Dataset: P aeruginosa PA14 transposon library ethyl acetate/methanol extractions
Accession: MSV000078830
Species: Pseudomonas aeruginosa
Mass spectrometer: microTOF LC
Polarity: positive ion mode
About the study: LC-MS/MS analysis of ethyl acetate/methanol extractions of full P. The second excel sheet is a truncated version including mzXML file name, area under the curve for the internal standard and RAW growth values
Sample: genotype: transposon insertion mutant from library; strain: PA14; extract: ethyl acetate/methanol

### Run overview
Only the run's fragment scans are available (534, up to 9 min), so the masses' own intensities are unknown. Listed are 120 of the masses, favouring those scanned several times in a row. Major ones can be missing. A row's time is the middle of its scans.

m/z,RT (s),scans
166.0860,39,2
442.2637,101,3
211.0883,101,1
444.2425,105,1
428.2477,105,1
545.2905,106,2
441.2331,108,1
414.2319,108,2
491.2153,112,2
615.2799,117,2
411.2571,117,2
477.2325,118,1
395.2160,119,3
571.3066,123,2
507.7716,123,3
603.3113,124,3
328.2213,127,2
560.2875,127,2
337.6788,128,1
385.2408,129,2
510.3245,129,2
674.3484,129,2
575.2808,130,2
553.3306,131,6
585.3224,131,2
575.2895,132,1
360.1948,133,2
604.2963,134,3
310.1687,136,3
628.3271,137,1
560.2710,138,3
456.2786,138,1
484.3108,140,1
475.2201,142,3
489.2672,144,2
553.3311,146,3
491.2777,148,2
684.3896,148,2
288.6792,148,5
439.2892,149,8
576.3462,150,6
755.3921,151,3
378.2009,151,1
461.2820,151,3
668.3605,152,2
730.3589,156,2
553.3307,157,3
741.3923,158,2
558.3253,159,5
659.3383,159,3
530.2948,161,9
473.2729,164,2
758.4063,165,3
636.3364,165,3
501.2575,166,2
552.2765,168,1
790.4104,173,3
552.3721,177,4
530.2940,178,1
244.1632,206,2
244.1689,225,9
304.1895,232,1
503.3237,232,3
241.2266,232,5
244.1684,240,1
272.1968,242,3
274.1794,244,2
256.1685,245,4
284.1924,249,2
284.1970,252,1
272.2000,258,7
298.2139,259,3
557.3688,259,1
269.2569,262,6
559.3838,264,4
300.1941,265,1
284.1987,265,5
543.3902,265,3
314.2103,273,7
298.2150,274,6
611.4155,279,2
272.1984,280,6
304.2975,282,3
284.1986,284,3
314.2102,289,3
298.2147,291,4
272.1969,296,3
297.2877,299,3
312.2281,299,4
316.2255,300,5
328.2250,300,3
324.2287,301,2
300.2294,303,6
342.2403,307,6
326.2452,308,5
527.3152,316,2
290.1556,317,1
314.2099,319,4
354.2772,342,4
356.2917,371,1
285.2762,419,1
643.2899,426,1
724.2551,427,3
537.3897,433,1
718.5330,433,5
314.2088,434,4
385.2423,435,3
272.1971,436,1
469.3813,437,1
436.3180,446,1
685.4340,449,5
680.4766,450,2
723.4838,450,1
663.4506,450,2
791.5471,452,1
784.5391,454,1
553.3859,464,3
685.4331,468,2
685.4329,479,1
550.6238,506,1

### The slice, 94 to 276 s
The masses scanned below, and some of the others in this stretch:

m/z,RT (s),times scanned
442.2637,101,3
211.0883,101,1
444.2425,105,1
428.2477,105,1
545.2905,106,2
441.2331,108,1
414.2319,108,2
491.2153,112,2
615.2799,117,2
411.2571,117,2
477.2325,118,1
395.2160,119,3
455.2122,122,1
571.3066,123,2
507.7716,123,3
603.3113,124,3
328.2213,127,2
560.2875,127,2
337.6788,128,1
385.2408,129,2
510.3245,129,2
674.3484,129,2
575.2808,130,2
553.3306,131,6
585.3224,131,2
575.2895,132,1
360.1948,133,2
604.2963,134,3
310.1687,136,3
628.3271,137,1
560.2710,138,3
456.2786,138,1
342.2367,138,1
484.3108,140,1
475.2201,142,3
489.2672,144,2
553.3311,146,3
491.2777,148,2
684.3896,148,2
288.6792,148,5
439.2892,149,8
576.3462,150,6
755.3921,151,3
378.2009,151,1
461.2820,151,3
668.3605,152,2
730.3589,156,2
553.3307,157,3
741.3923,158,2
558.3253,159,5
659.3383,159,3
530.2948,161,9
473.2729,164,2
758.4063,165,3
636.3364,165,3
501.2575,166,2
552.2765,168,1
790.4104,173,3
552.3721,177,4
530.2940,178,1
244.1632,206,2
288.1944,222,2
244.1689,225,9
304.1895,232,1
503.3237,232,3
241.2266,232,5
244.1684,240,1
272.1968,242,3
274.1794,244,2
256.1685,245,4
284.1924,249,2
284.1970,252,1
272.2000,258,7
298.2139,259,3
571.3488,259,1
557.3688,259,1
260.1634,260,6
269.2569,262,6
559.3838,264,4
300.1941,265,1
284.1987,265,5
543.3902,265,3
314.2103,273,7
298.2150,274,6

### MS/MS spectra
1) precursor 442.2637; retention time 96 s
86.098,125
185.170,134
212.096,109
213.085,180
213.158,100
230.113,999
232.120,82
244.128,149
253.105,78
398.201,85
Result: Likely formula C20H35N5O6 ([M+H]+, ion C20H36N5O6+).
Possible structures for C20H35N5O6 [M+H]+ (probability): 8% CCC(C)C(N)C(=O)NC(C(=O)N1CCCC1C(=O)NC(CC(N)=O)C(=O)O)C(C)C (in silico); 4% CC(C)CC(N)C(=O)NC(C(=O)N1CCCC1C(=O)NC(CC(N)=O)C(=O)O)C(C)C (in silico); 88% other
Assigned peaks: 398.201: C17H28N5O6+ (loss of C3H8); 253.105: C13H17O5+; 230.113: C9H16N3O4+; 86.098: C5H12N+

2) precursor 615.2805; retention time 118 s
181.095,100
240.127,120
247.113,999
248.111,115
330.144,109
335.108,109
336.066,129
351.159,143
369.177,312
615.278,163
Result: Likely formula C26H42N6O9S ([M+H]+, ion C26H43N6O9S+). Likely class: Polypeptides. This scan alone may not settle the call.
Possible structures for C26H42N6O9S [M+H]+ (probability): 19% CSCCC(NC(=O)C1CCCN1C(=O)C(CCC(=O)O)NC(=O)C(CCCCN)NC(=O)C1CCC(=O)N1)C(=O)O (in silico); 81% other

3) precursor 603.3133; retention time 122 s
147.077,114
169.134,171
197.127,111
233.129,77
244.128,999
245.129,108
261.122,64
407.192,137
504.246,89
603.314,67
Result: [M+H]+ of C29H42N6O8; a weak lead is CC(C)C(N)C(=O)N1CCCC1C(=O)NC(Cc1ccc(O)cc1)C(=O)N1CCCC1C(=O)NC(CCC(N)=O)C(=O)O or something close to it. Likely class: Polypeptides. This scan alone may not settle the call.
Assigned peaks: 603.314: C29H43N6O8+ (precursor); 504.246: C24H34N5O7+ (loss of C5H9NO); 244.128: C10H18N3O4+; 233.129: C13H17N2O2+; 197.127: C10H17N2O2+; 169.134: C9H17N2O+; 147.077: C5H11N2O3+

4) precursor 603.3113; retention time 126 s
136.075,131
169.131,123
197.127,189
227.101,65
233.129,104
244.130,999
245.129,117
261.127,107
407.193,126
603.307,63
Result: [M+H]+ of C29H42N6O8; a weak lead is CC(C)C(N)C(=O)N1CCCC1C(=O)NC(Cc1ccc(O)cc1)C(=O)N1CCCC1C(=O)NC(CCC(N)=O)C(=O)O or something close to it. This scan alone may not settle the call.
Assigned peaks: 603.307: C29H43N6O8+ (precursor); 261.127: C19H17O+; 245.129: C14H17N2O2+; 244.130: C10H18N3O4+; 233.129: C13H17N2O2+; 197.127: C10H17N2O2+; 136.075: C8H10NO+

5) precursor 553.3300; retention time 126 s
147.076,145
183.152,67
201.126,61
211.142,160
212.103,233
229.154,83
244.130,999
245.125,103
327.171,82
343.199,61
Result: [M+H]+ of C26H44N6O7; a weak lead is CC(C)CC(N)C(=O)N1CCCC1C(=O)NC(C(=O)N1CCCC1C(=O)NC(CCC(N)=O)C(=O)O)C(C)C or something close to it.
Possible structures for C26H44N6O7 [M+H]+ (probability): 43% CC(C)CC(N)C(=O)N1CCCC1C(=O)NC(C(=O)N1CCCC1C(=O)NC(CCC(N)=O)C(=O)O)C(C)C; 7% CCC(C)C(N)C(=O)N1CCCC1C(=O)NC(C(=O)N1CCCC1C(=O)NC(CCC(N)=O)C(=O)O)C(C)C (in silico); 50% other
Assigned peaks: 245.125: C9H17N4O4+; 229.154: C11H21N2O3+; 212.103: C9H14N3O3+; 147.076: C5H11N2O3+

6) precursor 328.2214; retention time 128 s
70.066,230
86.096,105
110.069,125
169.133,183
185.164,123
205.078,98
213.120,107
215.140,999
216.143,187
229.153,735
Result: Best ion formula, uncertain: C16H30N3O4+.
Possible structures for C16H29N3O4 [M+H]+ (probability): 21% Ile-Pro-Val, CCC(C)C(N)C(=O)N1CCCC1C(=O)NC(C(=O)O)C(C)C; 9% CCC(C)C(NC(=O)C1CCCN1C(=O)C(N)C(C)C)C(=O)O; 5% Diprotin B, CC(C)CC(NC(=O)C1CCCN1C(=O)C(N)C(C)C)C(=O)O; 5% Leu-Pro-Val, CC(C)CC(N)C(=O)N1CCCC1C(=O)NC(C(=O)O)C(C)C; 60% other
Assigned peaks: 229.153: C11H21N2O3+ (loss of C5H9NO); 215.140: C10H19N2O3+; 185.164: C10H21N2O+; 169.133: C9H17N2O+; 86.096: C5H12N+; 70.066: C4H8N+

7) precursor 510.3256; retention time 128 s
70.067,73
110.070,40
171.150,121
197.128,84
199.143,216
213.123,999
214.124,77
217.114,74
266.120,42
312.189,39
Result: [M+H]+ of C25H43N5O6; a weak lead is CC(C)C(N)C(=O)NC(C(=O)NC(C(=O)N1CCCC1C(=O)N1CCCC1C(=O)O)C(C)C)C(C)C or something close to it. This scan alone may not settle the call.
Assigned peaks: 266.120: C17H16NO2+; 213.123: C10H17N2O3+; 199.143: C10H19N2O2+; 197.128: C10H17N2O2+; 171.150: C9H19N2O+; 70.067: C4H8N+

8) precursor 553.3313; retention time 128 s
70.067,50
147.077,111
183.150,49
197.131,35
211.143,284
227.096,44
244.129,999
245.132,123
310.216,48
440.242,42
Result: [M+H]+ of C26H44N6O7; a weak lead is CC(C)CC(N)C(=O)N1CCCC1C(=O)NC(C(=O)N1CCCC1C(=O)NC(CCC(N)=O)C(=O)O)C(C)C or something close to it.
Assigned peaks: 244.129: C10H18N3O4+; 227.096: C5H15N4O6+; 211.143: C11H19N2O2+; 183.150: C10H19N2O+; 147.077: C5H11N2O3+

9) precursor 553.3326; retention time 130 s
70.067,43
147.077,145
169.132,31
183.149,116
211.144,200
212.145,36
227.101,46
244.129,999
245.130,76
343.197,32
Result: [M+H]+ of C26H44N6O7; a weak lead is CC(C)CC(N)C(=O)N1CCCC1C(=O)NC(C(=O)N1CCCC1C(=O)NC(CCC(N)=O)C(=O)O)C(C)C or something close to it.
Assigned peaks: 244.129: C10H18N3O4+; 211.144: C11H19N2O2+; 183.149: C10H19N2O+; 147.077: C5H11N2O3+; 70.067: C4H8N+

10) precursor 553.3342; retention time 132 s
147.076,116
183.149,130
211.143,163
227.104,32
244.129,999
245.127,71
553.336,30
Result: [M+H]+ of C26H44N6O7; a weak lead is CC(C)CC(N)C(=O)N1CCCC1C(=O)NC(C(=O)N1CCCC1C(=O)NC(CCC(N)=O)C(=O)O)C(C)C or something close to it.
Assigned peaks: 553.336: C26H45N6O7+ (precursor); 245.127: C14H17N2O2+; 244.129: C10H18N3O4+; 183.149: C10H19N2O+; 147.076: C5H11N2O3+

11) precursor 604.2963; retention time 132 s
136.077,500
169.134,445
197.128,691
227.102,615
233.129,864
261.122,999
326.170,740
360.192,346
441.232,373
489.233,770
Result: [M+H]+ of C29H41N5O9; probably beta-casochemotide-1, CC(C)C(NC(=O)C1CCCN1C(=O)C(N)Cc1ccc(O)cc1)C(=O)NC(CCC(=O)O)C(=O)N1CCCC1C(=O)O or a near isomer. Likely class: Polypeptides.
Assigned peaks: 489.233: C24H33N4O7+; 261.122: C14H17N2O3+; 233.129: C13H17N2O2+; 227.102: C10H15N2O4+; 197.128: C10H17N2O2+; 169.134: C9H17N2O+; 136.077: C8H10NO+

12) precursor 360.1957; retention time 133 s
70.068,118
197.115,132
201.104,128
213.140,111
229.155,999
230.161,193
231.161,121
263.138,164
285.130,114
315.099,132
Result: Best ion formula, uncertain: C16H30N3O4S+. This scan alone may not settle the call.
Possible structures for C16H29N3O4S [M+H]+ (probability): 19% Met-Pro-Ile, CCC(C)C(NC(=O)C1CCCN1C(=O)C(N)CCSC)C(=O)O; 10% Met-Pro-Leu, CSCCC(N)C(=O)N1CCCC1C(=O)NC(CC(C)C)C(=O)O; 3% CSCCC(N)C(=O)N1CCC(C(=O)NC(C(=O)O)C(C)C)CC1; 68% other
Assigned peaks: 263.138: C14H19N2O3+; 229.155: C11H21N2O3+; 201.104: C9H17N2OS+

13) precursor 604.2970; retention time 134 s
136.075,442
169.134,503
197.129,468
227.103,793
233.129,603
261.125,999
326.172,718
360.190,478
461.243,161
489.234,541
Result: [M+H]+ of C29H41N5O9; probably beta-casochemotide-1, CC(C)C(NC(=O)C1CCCN1C(=O)C(N)Cc1ccc(O)cc1)C(=O)NC(CCC(=O)O)C(=O)N1CCCC1C(=O)O or a near isomer. Likely class: Polypeptides.
Assigned peaks: 489.234: C24H33N4O7+; 233.129: C13H17N2O2+; 227.103: C10H15N2O4+; 197.129: C10H17N2O2+; 169.134: C9H17N2O+; 136.075: C8H10NO+

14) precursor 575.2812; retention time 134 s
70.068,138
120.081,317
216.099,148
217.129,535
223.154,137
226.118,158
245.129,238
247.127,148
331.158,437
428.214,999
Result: Best ion formula, uncertain: C27H39N6O8+.
Possible structures for C27H38N6O8 [M+H]+ (probability): 38% NC(=O)CCC(NC(=O)C1CCCN1C(=O)C1CCCN1C(=O)C(N)Cc1ccccc1)C(=O)NC(CO)C(=O)O; 62% other
Assigned peaks: 247.127: C10H19N2O5+; 245.129: C14H17N2O2+; 226.118: C10H16N3O3+; 217.129: C8H17N4O3+; 120.081: C8H10N+

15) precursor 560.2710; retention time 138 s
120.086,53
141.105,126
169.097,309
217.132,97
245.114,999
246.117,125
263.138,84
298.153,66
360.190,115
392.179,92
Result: [M+H]+ of C27H37N5O8; probably CC(N)C(=O)N1CCCC1C(=O)NC(Cc1ccccc1)C(=O)N1CCCC1C(=O)NC(CCC(=O)O)C(=O)O or a near isomer. Likely class: Polypeptides.
Assigned peaks: 245.114: C10H17N2O5+; 169.097: C8H13N2O2+

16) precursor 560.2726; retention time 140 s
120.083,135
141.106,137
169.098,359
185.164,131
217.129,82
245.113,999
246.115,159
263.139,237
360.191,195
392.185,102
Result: [M+H]+ of C27H37N5O8; probably CC(N)C(=O)N1CCCC1C(=O)NC(Cc1ccccc1)C(=O)N1CCCC1C(=O)NC(CCC(=O)O)C(=O)O or a near isomer.
Assigned peaks: 263.139: C14H19N2O3+; 245.113: C10H17N2O5+; 217.129: C8H17N4O3+; 185.164: C10H21N2O+; 169.098: C8H13N2O2+; 120.083: C8H10N+

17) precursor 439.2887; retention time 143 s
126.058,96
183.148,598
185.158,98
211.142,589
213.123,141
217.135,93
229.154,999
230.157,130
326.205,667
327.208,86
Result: Likely formula C22H38N4O5 ([M+H]+, ion C22H39N4O5+). This scan alone may not settle the call.
Possible structures for C22H38N4O5 [M+H]+ (probability): 5% CCC(C)C(N)C(=O)N1CCCC1C(=O)NC(CC(C)C)C(=O)N1CCCC1C(=O)O (in silico); 4% CC(C)CC(N)C(=O)N1CCCC1C(=O)NC(CC(C)C)C(=O)N1CCCC1C(=O)O (in silico); 3% CCC(C)C(NC(=O)C1CCCN1C(=O)C(N)CC(C)C)C(=O)N1CCCC1C(=O)O (in silico); 88% other
Assigned peaks: 326.205: C16H28N3O4+; 229.154: C11H21N2O3+; 217.135: C13H17N2O+; 213.123: C10H17N2O3+; 183.148: C10H19N2O+

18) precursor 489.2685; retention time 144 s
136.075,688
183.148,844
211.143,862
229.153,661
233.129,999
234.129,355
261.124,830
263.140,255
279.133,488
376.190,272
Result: [M+H]+ of C25H36N4O6; a weak lead is CC(C)CC(N)C(=O)N1CCCC1C(=O)NC(Cc1ccc(O)cc1)C(=O)N1CCCC1C(=O)O or something close to it. Likely class: Polypeptides.
Possible structures for C25H36N4O6 [M+H]+ (probability): 34% CC(C)CC(N)C(=O)N1CCCC1C(=O)NC(Cc1ccc(O)cc1)C(=O)N1CCCC1C(=O)O; 6% CCC(C)C(N)C(=O)N1CCCC1C(=O)NC(Cc1ccc(O)cc1)C(=O)N1CCCC1C(=O)O (in silico); 60% other
Assigned peaks: 261.124: C14H17N2O3+; 234.129: C17H16N+; 233.129: C13H17N2O2+; 229.153: C11H21N2O3+; 211.143: C11H19N2O2+; 183.148: C10H19N2O+; 136.075: C8H10NO+

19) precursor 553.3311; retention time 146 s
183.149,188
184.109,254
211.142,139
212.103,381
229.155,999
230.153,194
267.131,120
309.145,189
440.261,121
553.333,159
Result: Likely formula C26H44N6O7 ([M+H]+, ion C26H45N6O7+). This scan alone may not settle the call.
Assigned peaks: 553.333: C26H45N6O7+ (precursor); 309.145: C15H21N2O5+; 230.153: C15H20NO+; 229.155: C11H21N2O3+; 212.103: C9H14N3O3+; 183.149: C10H19N2O+

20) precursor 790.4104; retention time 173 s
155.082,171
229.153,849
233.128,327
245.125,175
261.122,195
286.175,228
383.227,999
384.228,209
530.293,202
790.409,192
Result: [M+H]+ of C41H55N7O9; a weak lead is CCC(C)C(NC(=O)C1CCCN1C(=O)CNC(=O)C1CCCN1C(=O)C(Cc1ccccc1)NC(=O)C1CCCN1C(=O)C(N)Cc1ccc(O)cc1)C(=O)O or something close to it.
Assigned peaks: 790.409: C41H56N7O9+ (precursor); 261.122: C14H17N2O3+; 245.125: C9H17N4O4+; 233.128: C13H17N2O2+; 229.153: C11H21N2O3+; 155.082: C7H11N2O2+

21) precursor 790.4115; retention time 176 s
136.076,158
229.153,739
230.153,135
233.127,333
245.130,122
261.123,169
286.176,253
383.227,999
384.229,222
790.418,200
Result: [M+H]+ of C41H55N7O9; probably CCC(C)C(NC(=O)C1CCCN1C(=O)CNC(=O)C1CCCN1C(=O)C(Cc1ccccc1)NC(=O)C1CCCN1C(=O)C(N)Cc1ccc(O)cc1)C(=O)O or a near isomer.
Assigned peaks: 790.418: C41H56N7O9+ (precursor); 261.123: C14H17N2O3+; 230.153: C15H20NO+; 229.153: C11H21N2O3+; 136.076: C8H10NO+

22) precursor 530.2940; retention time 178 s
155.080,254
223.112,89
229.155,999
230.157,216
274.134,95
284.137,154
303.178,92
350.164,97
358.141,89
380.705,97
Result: [M+H]+ of C27H39N5O6; a weak lead is CCC(C)C(NC(=O)C1CCCN1C(=O)CNC(=O)C1CCCN1C(=O)C(N)Cc1ccccc1)C(=O)O or something close to it. Likely class: Polypeptides. This scan alone may not settle the call.
Possible structures for C27H39N5O6 [M+H]+ (probability): 29% CCC(C)C(NC(=O)C1CCCN1C(=O)CNC(=O)C1CCCN1C(=O)C(N)Cc1ccccc1)C(=O)O; 7% CC(C)CC(NC(=O)C1CCCN1C(=O)CNC(=O)C1CCCN1C(=O)C(N)Cc1ccccc1)C(=O)O (in silico); 3% CCC(C)C(NC(=O)C1CCCN1C(=O)C(Cc1ccccc1)NC(=O)C1CCCN1C(=O)CN)C(=O)O; 61% other
Assigned peaks: 358.141: C18H20N3O5+; 274.134: C18H16N3+; 229.155: C11H21N2O3+; 223.112: C16H15O+

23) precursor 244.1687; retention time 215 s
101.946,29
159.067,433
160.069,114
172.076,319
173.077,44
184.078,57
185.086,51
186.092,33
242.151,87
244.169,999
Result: Best ion formula, uncertain: C16H22NO+. This scan alone may not settle the call.
Possible structures for C16H21NO [M+H]+ (probability): 8% HHQ, CCCCCCCc1cc(=O)c2ccccc2[nH]1; 6% 2-(5-methylhexyl)-1H-quinolin-4-one, CC(C)CCCCc1cc(=O)c2ccccc2[nH]1; 86% other
Assigned peaks: 244.169: C16H22NO+ (precursor); 186.092: C12H12NO+ (loss of C4H10); 172.076: C11H10NO+ (loss of C5H12)

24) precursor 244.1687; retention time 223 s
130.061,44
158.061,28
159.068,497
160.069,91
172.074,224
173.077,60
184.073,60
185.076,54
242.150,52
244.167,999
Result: Best ion formula, uncertain: C16H22NO+. This scan alone may not settle the call.
Assigned peaks: 244.167: C16H22NO+ (precursor); 172.074: C11H10NO+ (loss of C5H12); 158.061: C10H8NO+ (loss of C6H14)

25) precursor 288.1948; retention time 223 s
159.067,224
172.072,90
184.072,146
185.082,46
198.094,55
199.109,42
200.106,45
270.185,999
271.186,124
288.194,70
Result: Best ion formula, uncertain: C18H26NO2+. This scan alone may not settle the call.
Assigned peaks: 288.194: C18H26NO2+ (precursor); 270.185: C18H24NO+ (loss of H2O); 200.106: C13H14NO+ (loss of C5H12O)

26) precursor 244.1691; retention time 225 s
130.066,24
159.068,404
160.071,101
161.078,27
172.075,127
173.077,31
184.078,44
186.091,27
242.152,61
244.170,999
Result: Likely HHQ, CCCCCCCc1cc(=O)c2ccccc2[nH]1 (C16H21NO, [M+H]+). Likely class: Quinolines and derivatives. This scan alone may not settle the call.
Possible structures for C16H21NO [M+H]+ (probability): 80% HHQ, CCCCCCCc1cc(=O)c2ccccc2[nH]1; 20% other
Assigned peaks: 244.170: C16H22NO+ (precursor); 186.091: C12H12NO+ (loss of C4H10); 172.075: C11H10NO+ (loss of C5H12); 130.066: C9H8N+

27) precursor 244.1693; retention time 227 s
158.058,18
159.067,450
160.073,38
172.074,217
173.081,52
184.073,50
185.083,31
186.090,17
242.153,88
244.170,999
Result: Likely HHQ, CCCCCCCc1cc(=O)c2ccccc2[nH]1 (C16H21NO, [M+H]+). Likely class: Quinolines and derivatives.
Possible structures for C16H21NO [M+H]+ (probability): 87% HHQ, CCCCCCCc1cc(=O)c2ccccc2[nH]1; 13% other
Assigned peaks: 244.170: C16H22NO+ (precursor); 172.074: C11H10NO+ (loss of C5H12)

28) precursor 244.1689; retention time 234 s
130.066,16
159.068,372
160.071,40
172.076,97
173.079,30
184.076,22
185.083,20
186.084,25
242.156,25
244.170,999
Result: Best ion formula, uncertain: C16H22NO+. This scan alone may not settle the call.
Possible structures for C16H21NO [M+H]+ (probability): 43% HHQ, CCCCCCCc1cc(=O)c2ccccc2[nH]1; 57% other
Assigned peaks: 244.170: C16H22NO+ (precursor); 172.076: C11H10NO+ (loss of C5H12); 130.066: C9H8N+

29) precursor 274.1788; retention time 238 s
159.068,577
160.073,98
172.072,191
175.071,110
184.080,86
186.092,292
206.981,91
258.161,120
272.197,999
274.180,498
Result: Best ion formula, uncertain: C17H24NO2+. This scan alone may not settle the call.

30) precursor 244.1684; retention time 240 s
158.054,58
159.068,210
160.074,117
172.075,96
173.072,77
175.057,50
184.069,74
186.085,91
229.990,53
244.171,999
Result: Likely formula C16H21NO ([M+H]+, ion C16H22NO+).

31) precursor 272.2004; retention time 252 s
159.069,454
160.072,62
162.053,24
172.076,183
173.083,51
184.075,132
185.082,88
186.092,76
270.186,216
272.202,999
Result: [M+H]+ of C18H25NO; best candidate, uncertain: 2-Nonylquinolin-4(1h)-One, CCCCCCCCCc1cc(=O)c2ccccc2[nH]1. Likely class: Quinolines and derivatives.
Possible structures for C18H25NO [M+H]+ (probability): 65% 2-Nonylquinolin-4(1h)-One, CCCCCCCCCc1cc(=O)c2ccccc2[nH]1; 4% 3-methyl-2-octyl-1H-quinolin-4-one, CCCCCCCCc1[nH]c2ccccc2c(=O)c1C; 31% other
Assigned peaks: 272.202: C18H26NO+ (precursor); 186.092: C12H12NO+ (loss of C6H14); 172.076: C11H10NO+

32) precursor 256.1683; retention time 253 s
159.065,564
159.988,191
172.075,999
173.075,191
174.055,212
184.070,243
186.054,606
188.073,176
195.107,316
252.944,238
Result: Best ion formula, uncertain: C17H22NO+. This scan alone may not settle the call. Some main peaks are unassigned, so the spectrum may be mixed.

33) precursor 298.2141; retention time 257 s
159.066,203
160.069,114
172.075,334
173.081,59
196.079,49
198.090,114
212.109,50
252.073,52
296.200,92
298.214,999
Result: [M+H]+ of C20H27NO; probably CCCCCCCCC=CCc1cc(=O)c2ccccc2[nH]1 or a near isomer.

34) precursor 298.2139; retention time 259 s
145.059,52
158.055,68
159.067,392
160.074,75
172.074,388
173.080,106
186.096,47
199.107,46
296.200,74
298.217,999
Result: Likely formula C20H27NO ([M+H]+, ion C20H28NO+). Likely class: Quinolines and derivatives.
Possible structures for C20H27NO [M+H]+ (probability): 31% 2-[(Z)-undec-4-enyl]-1H-quinolin-4-one, CCCCCCC=CCCCc1cc(=O)c2ccccc2[nH]1; 69% other
Assigned peaks: 298.217: C20H28NO+ (precursor); 172.074: C11H10NO+; 160.074: C10H10NO+

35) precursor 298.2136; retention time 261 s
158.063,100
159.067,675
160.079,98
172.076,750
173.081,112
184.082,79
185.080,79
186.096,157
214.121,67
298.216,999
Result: Likely formula C20H27NO ([M+H]+, ion C20H28NO+). Likely class: Quinolines and derivatives.
Possible structures for C20H27NO [M+H]+ (probability): 31% 2-[(Z)-undec-4-enyl]-1H-quinolin-4-one, CCCCCCC=CCCCc1cc(=O)c2ccccc2[nH]1; 69% other
Assigned peaks: 298.216: C20H28NO+ (precursor); 214.121: C14H16NO+ (loss of C6H12); 172.076: C11H10NO+

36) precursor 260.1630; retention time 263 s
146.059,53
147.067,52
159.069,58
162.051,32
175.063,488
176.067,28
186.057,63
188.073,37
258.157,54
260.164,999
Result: Likely formula C16H21NO2 ([M+H]+, ion C16H22NO2+).
Possible structures for C16H21NO2 [M+H]+ (probability): 24% 2-heptyl-3-hydroxy-4(1H)-Quinolone, CCCCCCCc1nc2ccccc2c(O)c1O; 76% other
Assigned peaks: 146.059: C9H8NO+

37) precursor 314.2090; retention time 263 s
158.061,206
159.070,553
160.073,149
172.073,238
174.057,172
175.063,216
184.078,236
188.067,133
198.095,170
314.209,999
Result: Likely formula C20H27NO2 ([M+H]+, ion C20H28NO2+). Some main peaks are unassigned, so the spectrum may be mixed.

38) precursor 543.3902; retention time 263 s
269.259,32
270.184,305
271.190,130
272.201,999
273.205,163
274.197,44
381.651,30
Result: Best ion formula, uncertain: C36H51N2O2+.
Assigned peaks: 272.201: C18H26NO+; 270.184: C18H24NO+

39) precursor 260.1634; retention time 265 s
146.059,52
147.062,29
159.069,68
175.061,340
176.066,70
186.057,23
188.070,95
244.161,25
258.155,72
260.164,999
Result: Likely formula C16H21NO2 ([M+H]+, ion C16H22NO2+). This scan alone may not settle the call.
Possible structures for C16H21NO2 [M+H]+ (probability): 25% 2-heptyl-3-hydroxy-4(1H)-Quinolone, CCCCCCCc1nc2ccccc2c(O)c1O; 75% other
Assigned peaks: 260.164: C16H22NO2+ (precursor); 188.070: C11H10NO2+ (loss of C5H12); 146.059: C9H8NO+

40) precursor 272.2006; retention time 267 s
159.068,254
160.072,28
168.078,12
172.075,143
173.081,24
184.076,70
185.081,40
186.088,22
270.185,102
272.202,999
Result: [M+H]+ of C18H25NO; probably 2-Nonylquinolin-4(1h)-One, CCCCCCCCCc1cc(=O)c2ccccc2[nH]1 or a near isomer. Likely class: Quinolines and derivatives.
Possible structures for C18H25NO [M+H]+ (probability): 33% 2-Nonylquinolin-4(1h)-One, CCCCCCCCCc1cc(=O)c2ccccc2[nH]1; 4% 3-methyl-2-octyl-1H-quinolin-4-one, CCCCCCCCc1[nH]c2ccccc2c(=O)c1C; 63% other
Assigned peaks: 272.202: C18H26NO+ (precursor); 172.075: C11H10NO+

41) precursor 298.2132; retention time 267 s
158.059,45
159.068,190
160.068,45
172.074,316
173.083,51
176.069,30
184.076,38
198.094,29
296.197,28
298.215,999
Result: [M+H]+ of C20H27NO; a weak lead is CCCCCCCCC=CCc1cc(=O)c2ccccc2[nH]1 or something close to it. Likely class: Quinolines and derivatives.
Possible structures for C20H27NO [M+H]+ (probability): 50% CCCCCCCCC=CCc1cc(=O)c2ccccc2[nH]1; 6% 2-[(E)-dec-1-enyl]-1-methylquinolin-4-one, CCCCCCCCC=Cc1cc(=O)c2ccccc2n1C; 4% 2-octyl-1-prop-1-enylquinolin-4-one, CC=Cn1c(CCCCCCCC)cc(=O)c2ccccc21; 40% other
Assigned peaks: 298.215: C20H28NO+ (precursor); 184.076: C12H10NO+; 172.074: C11H10NO+; 158.059: C10H8NO+

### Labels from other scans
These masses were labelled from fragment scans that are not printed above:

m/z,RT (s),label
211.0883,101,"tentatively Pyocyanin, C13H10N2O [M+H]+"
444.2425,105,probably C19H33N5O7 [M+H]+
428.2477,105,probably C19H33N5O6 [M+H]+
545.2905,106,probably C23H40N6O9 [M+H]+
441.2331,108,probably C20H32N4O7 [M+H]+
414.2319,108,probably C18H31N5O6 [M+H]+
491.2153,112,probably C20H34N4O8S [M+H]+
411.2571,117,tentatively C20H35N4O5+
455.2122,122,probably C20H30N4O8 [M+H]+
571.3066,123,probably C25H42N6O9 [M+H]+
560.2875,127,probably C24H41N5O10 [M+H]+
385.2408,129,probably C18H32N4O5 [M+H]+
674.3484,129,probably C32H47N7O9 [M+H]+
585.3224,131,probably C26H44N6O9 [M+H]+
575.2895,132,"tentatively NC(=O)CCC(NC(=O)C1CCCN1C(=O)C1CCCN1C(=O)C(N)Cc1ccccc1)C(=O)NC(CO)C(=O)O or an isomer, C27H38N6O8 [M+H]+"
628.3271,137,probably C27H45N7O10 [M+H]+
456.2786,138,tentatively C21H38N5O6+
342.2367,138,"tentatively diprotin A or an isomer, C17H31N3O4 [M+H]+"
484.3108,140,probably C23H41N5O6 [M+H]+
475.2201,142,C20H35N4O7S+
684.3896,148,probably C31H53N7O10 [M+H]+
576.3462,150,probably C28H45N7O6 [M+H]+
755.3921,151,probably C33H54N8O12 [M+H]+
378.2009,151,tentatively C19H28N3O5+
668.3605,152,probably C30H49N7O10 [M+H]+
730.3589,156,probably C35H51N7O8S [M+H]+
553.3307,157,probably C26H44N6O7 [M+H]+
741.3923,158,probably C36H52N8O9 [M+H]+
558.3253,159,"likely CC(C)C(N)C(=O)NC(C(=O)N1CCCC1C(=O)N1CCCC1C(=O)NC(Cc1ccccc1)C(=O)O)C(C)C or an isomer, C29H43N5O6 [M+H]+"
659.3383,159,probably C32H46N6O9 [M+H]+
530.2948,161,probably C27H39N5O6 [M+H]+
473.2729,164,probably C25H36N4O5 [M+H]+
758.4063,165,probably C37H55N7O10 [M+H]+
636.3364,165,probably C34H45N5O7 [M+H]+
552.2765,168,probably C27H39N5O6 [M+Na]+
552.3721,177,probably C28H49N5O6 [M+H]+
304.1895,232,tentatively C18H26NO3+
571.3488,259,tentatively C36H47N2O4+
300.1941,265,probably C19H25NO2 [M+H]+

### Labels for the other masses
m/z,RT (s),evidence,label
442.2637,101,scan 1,probably C20H35N5O6 [M+H]+
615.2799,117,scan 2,probably C26H42N6O9S [M+H]+
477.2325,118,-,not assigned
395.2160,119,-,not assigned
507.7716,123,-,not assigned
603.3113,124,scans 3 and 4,"tentatively CC(C)C(N)C(=O)N1CCCC1C(=O)NC(Cc1ccc(O)cc1)C(=O)N1CCCC1C(=O)NC(CCC(N)=O)C(=O)O or an isomer, C29H42N6O8 [M+H]+"
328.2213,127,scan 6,tentatively C16H30N3O4+
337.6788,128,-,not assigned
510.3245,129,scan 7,"tentatively CC(C)C(N)C(=O)NC(C(=O)NC(C(=O)N1CCCC1C(=O)N1CCCC1C(=O)O)C(C)C)C(C)C or an isomer, C25H43N5O6 [M+H]+"
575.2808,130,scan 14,tentatively C27H39N6O8+
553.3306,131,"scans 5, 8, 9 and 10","tentatively CC(C)CC(N)C(=O)N1CCCC1C(=O)NC(C(=O)N1CCCC1C(=O)NC(CCC(N)=O)C(=O)O)C(C)C or an isomer, C26H44N6O7 [M+H]+"
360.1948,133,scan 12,tentatively C16H30N3O4S+
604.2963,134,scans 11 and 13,"likely beta-casochemotide-1 or an isomer, C29H41N5O9 [M+H]+"
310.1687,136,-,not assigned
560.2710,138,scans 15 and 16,"likely CC(N)C(=O)N1CCCC1C(=O)NC(Cc1ccccc1)C(=O)N1CCCC1C(=O)NC(CCC(=O)O)C(=O)O or an isomer, C27H37N5O8 [M+H]+"
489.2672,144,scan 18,"tentatively CC(C)CC(N)C(=O)N1CCCC1C(=O)NC(Cc1ccc(O)cc1)C(=O)N1CCCC1C(=O)O or an isomer, C25H36N4O6 [M+H]+"
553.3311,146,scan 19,probably C26H44N6O7 [M+H]+
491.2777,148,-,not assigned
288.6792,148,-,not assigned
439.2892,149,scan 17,probably C22H38N4O5 [M+H]+
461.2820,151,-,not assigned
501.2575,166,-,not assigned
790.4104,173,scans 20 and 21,"likely CCC(C)C(NC(=O)C1CCCN1C(=O)CNC(=O)C1CCCN1C(=O)C(Cc1ccccc1)NC(=O)C1CCCN1C(=O)C(N)Cc1ccc(O)cc1)C(=O)O or an isomer, C41H55N7O9 [M+H]+"
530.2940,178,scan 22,"tentatively CCC(C)C(NC(=O)C1CCCN1C(=O)CNC(=O)C1CCCN1C(=O)C(N)Cc1ccccc1)C(=O)O or an isomer, C27H39N5O6 [M+H]+"
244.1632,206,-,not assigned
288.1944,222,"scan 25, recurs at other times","tentatively C18H26NO2+ (perhaps background, or a peak's tail)"
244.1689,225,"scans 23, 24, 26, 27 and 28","likely HHQ, C16H21NO [M+H]+"
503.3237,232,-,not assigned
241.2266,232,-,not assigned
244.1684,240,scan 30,probably C16H21NO [M+H]+
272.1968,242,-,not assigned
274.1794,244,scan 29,tentatively C17H24NO2+
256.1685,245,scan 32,tentatively C17H22NO+ (the spectrum may be mixed)
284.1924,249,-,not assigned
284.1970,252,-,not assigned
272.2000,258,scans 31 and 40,"likely 2-Nonylquinolin-4(1h)-One or an isomer, C18H25NO [M+H]+"
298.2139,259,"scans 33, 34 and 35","likely CCCCCCCCC=CCc1cc(=O)c2ccccc2[nH]1 or an isomer, C20H27NO [M+H]+"
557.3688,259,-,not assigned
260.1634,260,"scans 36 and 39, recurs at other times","probably C16H21NO2 [M+H]+ (perhaps background, or a peak's tail)"
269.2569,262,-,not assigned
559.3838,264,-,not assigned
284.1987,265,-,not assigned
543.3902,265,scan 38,tentatively C36H51N2O2+
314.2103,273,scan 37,probably C20H27NO2 [M+H]+ (the spectrum may be mixed)
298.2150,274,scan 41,"tentatively CCCCCCCCC=CCc1cc(=O)c2ccccc2[nH]1 or an isomer, C20H27NO [M+H]+"